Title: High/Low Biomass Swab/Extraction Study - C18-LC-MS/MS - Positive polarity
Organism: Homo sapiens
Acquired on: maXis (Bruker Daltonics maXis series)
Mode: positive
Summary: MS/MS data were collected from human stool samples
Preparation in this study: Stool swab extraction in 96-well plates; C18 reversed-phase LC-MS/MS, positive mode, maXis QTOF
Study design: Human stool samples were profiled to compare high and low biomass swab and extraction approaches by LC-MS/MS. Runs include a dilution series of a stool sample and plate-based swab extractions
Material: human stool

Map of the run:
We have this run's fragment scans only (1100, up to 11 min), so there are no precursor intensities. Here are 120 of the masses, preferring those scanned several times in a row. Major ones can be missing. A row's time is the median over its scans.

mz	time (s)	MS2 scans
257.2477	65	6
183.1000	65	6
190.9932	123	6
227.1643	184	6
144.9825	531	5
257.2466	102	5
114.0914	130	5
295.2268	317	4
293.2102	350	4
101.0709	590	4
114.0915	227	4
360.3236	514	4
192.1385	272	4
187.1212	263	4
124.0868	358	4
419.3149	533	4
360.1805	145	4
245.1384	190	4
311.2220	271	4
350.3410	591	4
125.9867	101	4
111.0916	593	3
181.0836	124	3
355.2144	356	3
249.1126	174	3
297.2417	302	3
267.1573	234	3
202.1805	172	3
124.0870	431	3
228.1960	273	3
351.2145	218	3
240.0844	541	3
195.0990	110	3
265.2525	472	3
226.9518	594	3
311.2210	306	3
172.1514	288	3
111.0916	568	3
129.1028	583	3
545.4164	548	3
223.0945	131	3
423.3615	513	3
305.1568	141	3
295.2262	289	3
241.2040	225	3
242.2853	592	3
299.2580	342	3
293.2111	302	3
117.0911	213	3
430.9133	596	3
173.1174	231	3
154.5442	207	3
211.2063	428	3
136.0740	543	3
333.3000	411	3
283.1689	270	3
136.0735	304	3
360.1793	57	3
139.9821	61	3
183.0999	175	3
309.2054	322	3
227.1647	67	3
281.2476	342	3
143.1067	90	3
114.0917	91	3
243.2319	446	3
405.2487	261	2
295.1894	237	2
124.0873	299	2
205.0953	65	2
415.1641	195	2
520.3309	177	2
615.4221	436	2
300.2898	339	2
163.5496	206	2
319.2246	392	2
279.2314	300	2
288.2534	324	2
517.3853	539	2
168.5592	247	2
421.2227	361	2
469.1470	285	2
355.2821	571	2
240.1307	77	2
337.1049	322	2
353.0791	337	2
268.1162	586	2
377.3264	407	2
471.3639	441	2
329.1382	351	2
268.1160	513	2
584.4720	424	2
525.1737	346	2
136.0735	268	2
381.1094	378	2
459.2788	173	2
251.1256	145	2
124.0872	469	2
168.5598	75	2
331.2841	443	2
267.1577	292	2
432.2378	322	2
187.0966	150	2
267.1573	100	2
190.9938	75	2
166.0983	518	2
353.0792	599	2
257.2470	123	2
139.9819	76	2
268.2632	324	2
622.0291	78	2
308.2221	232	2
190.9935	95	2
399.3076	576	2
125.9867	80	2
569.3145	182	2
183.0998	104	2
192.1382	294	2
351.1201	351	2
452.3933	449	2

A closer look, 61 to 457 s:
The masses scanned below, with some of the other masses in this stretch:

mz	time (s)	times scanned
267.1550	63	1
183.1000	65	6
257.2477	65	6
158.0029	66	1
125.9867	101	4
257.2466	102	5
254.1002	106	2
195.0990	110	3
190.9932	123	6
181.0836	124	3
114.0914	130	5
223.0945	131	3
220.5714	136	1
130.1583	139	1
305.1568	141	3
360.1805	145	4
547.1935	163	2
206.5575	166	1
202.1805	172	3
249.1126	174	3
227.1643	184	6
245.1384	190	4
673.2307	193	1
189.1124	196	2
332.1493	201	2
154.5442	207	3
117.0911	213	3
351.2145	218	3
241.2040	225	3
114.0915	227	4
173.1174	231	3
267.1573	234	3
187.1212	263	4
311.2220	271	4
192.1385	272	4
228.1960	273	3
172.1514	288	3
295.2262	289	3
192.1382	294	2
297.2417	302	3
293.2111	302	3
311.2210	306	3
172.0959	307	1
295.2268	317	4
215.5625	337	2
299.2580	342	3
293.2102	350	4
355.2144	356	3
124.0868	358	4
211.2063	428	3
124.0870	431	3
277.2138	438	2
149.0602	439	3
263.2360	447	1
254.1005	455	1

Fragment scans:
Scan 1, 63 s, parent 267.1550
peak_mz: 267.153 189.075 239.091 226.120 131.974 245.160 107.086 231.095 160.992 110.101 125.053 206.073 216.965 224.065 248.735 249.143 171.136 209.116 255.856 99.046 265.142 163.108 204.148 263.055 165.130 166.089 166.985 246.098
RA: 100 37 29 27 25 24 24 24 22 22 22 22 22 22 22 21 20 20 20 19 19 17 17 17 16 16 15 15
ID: Neutral losses: H2O to 249.143. Low-mass fragments fit 107.086 C8H11+.

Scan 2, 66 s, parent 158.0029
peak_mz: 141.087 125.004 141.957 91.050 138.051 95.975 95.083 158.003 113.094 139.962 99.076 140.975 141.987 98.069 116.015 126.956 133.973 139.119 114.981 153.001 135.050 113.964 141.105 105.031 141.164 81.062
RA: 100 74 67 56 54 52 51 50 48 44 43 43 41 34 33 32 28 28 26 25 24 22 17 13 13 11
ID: Neutral losses: NH3 to 140.975.

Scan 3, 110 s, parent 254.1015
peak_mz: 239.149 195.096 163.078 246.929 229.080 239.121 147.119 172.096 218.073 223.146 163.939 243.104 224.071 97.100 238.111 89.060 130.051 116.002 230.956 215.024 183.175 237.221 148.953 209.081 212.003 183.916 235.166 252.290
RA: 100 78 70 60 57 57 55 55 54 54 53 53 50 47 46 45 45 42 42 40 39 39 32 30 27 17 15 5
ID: Neutral losses: CH3NO to 209.081. Low-mass fragments fit 97.100 C7H13+, 89.060 C4H9O2+. Possible markers: 89.060 (polyethylene glycol unit).

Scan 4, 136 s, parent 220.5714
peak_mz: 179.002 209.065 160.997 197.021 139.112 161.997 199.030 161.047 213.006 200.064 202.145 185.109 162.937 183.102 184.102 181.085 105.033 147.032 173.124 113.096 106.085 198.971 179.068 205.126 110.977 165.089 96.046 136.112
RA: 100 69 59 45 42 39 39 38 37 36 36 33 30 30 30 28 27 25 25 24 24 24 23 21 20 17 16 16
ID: No confident match or formula.

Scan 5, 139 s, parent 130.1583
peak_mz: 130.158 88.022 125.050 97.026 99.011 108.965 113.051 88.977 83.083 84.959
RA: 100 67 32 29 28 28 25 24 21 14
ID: Tentative composition C8H20N+. This scan alone may not settle the call. Some main peaks are unassigned, so the spectrum may be mixed.

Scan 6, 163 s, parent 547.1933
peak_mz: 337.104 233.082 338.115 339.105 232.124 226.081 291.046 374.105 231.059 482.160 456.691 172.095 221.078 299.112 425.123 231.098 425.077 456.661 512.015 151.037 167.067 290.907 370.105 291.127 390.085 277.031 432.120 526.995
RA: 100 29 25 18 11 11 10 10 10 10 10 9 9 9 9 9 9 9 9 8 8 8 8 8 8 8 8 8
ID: Formula candidates: C26H31N2O11+ 0.09.

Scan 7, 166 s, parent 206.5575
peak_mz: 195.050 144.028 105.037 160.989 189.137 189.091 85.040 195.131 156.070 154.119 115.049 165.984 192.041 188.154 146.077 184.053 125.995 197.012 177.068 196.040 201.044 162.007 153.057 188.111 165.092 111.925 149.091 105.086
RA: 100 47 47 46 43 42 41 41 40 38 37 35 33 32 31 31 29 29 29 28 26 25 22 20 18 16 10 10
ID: Unknown.

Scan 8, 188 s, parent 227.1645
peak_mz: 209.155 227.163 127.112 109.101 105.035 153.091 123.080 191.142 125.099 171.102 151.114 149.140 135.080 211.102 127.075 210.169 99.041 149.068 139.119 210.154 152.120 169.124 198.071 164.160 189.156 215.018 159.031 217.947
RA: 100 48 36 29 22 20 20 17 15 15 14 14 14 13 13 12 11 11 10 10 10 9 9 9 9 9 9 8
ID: Ion formula C13H23O3+; adduct and structure open. Estimated probability 0.98.
Peaks:
- m/z 227.163 precursor
- m/z 209.155 C13H21O2+ loss of H2O
- m/z 191.142 C13H19O+ loss of 2 H2O
- m/z 171.102 C9H15O3+ loss of C4H8
- m/z 169.124 C10H17O2+ loss of C3H6O
- m/z 153.091 C9H13O2+ loss of C4H10O
- m/z 127.112 C8H15O+ loss of C5H8O2
- m/z 127.075 C7H11O2+ loss of C6H12O
- m/z 123.080 C8H11O+ loss of C5H12O2
- m/z 109.101 C8H13+ loss of C5H10O3
- m/z 105.035 C7H5O+

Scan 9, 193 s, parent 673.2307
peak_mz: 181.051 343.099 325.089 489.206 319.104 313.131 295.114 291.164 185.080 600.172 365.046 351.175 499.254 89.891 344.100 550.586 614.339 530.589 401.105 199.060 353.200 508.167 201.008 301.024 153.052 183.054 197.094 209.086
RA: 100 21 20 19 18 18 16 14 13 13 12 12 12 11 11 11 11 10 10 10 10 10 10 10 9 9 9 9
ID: Formula candidates: C25H41N2O19+ 0.12.

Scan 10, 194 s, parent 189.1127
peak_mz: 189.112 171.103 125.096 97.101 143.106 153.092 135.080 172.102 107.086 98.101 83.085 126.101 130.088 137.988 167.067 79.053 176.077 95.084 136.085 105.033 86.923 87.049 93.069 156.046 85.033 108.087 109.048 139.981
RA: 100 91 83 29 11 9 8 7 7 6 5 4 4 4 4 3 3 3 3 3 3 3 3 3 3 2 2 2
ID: [M+H]+ of Azelaic acid (C9H16O4); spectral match. O=C(O)CCCCCCCC(=O)O.
Peaks:
- m/z 189.112 precursor
- m/z 171.103 C9H15O3+ loss of H2O
- m/z 153.092 C9H13O2+ loss of 2 H2O
- m/z 143.106 C8H15O2+ loss of CH2O2
- m/z 135.080 C9H11O+ loss of 3 H2O
- m/z 125.096 C8H13O+ loss of CH2O2 + H2O
- m/z 107.086 C8H11+
- m/z 97.101 C7H13+ loss of C2H4O4
- m/z 93.069 C7H9+
- m/z 83.085 C6H11+ loss of C3H6O4

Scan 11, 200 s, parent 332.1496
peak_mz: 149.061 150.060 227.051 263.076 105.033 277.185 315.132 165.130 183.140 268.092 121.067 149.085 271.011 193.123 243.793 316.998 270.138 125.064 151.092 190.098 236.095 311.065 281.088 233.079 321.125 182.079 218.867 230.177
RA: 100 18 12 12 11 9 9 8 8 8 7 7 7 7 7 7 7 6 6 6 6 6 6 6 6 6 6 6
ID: Ion formula C18H22NO5+; adduct and structure open. Estimated probability 0.91.
Peaks:
- m/z 233.079 C13H13O4+ loss of C5H9NO
- m/z 193.123 C12H17O2+ loss of C6H5NO3
- m/z 149.061 C9H9O2+ loss of C9H13NO3
- m/z 105.033 C7H5O+

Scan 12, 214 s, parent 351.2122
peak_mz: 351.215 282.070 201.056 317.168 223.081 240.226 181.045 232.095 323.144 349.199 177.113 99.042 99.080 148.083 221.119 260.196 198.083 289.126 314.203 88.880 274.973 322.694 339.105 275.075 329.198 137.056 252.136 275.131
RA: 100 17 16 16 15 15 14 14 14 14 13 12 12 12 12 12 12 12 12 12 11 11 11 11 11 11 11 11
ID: Tentative composition C18H32NaO5+. This ion alone may not settle the call. Some main peaks are unassigned, so the spectrum may be mixed.

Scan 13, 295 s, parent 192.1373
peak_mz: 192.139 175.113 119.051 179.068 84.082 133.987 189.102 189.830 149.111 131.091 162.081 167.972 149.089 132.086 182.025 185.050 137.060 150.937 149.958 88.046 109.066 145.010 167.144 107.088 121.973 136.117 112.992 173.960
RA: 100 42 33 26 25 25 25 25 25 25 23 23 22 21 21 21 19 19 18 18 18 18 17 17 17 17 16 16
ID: Ion formula C12H18NO+; adduct and structure open. This scan alone may not settle the call. Some main peaks are unassigned, so the spectrum may be mixed.

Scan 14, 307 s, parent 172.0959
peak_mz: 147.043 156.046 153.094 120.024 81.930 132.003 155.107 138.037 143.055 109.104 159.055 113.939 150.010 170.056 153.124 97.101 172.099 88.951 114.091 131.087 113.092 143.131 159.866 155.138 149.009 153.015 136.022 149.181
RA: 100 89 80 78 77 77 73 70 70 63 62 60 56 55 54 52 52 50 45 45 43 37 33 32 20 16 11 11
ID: Low-mass fragments fit 97.101 C7H13+.

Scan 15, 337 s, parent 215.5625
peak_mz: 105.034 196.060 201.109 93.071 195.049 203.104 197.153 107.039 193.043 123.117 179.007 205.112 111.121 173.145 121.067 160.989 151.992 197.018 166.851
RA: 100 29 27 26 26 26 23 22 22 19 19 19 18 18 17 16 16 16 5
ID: No annotation.

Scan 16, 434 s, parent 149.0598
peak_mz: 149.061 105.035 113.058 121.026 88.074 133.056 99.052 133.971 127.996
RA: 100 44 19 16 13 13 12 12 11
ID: Tentative composition C9H9O2+.

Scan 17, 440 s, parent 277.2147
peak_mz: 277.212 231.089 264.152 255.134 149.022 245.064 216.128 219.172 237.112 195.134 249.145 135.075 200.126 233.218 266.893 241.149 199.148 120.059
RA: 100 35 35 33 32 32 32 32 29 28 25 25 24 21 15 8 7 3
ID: Tentative composition C16H30NaO2+. This ion alone may not settle the call. Some main peaks are unassigned, so the spectrum may be mixed.

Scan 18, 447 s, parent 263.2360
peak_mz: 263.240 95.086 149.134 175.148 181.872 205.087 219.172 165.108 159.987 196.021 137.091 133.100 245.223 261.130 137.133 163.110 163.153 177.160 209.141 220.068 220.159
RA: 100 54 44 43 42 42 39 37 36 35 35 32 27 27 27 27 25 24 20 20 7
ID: Tentative composition C18H31O+.

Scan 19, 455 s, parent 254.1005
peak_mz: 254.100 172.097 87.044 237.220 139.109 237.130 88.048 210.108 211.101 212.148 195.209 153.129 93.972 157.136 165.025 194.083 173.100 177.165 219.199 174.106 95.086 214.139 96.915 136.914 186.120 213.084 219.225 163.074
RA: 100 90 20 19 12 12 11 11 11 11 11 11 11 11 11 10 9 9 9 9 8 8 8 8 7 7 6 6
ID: Tentative composition C10H17NNaO5+.

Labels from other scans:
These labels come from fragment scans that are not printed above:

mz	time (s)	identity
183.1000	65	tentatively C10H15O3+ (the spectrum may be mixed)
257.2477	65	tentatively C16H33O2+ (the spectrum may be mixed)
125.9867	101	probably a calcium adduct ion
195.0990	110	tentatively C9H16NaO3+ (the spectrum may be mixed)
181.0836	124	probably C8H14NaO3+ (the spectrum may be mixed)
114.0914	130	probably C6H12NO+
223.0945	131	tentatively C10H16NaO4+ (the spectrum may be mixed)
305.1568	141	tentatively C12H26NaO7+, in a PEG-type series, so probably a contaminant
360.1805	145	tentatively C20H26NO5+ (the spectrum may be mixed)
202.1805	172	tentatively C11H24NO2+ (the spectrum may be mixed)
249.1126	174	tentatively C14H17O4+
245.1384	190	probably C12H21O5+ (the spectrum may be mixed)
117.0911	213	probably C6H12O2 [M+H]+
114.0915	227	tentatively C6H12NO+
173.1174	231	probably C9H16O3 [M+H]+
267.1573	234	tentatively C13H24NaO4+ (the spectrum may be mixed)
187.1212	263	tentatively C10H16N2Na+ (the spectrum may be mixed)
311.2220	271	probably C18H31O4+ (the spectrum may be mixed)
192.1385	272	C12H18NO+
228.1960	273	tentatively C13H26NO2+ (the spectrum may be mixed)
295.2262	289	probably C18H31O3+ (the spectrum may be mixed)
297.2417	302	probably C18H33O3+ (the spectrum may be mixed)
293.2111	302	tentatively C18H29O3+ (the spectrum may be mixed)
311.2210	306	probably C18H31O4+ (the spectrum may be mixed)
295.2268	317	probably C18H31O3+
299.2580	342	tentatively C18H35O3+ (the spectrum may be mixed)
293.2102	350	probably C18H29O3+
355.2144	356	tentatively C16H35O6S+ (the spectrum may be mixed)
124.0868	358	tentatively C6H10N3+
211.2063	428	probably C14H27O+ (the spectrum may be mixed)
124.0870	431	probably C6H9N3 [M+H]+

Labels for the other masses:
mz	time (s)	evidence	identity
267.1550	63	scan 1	not assigned
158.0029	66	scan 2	not assigned
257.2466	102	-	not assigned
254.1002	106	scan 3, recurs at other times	not assigned (perhaps background, or a peak's tail)
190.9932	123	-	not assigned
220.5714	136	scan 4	not assigned
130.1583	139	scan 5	tentatively C8H20N+ (the spectrum may be mixed)
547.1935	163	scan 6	not assigned
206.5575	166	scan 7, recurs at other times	not assigned (perhaps background, or a peak's tail)
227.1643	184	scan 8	C13H23O3+
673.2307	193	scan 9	not assigned
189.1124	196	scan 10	putatively Azelaic acid, C9H16O4 [M+H]+
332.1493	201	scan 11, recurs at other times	C18H22NO5+ (perhaps background, or a peak's tail)
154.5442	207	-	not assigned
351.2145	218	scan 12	tentatively C18H32NaO5+ (the spectrum may be mixed)
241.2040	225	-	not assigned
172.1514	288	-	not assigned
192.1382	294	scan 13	probably C12H18NO+ (the spectrum may be mixed)
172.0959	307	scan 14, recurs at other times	not assigned (perhaps background, or a peak's tail)
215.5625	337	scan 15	not assigned
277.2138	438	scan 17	tentatively C16H30NaO2+ (the spectrum may be mixed)
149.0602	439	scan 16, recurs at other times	tentatively C9H9O2+ (perhaps background, or a peak's tail)
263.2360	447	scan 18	tentatively C18H31O+
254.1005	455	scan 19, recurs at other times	tentatively C10H17NNaO5+ (perhaps background, or a peak's tail)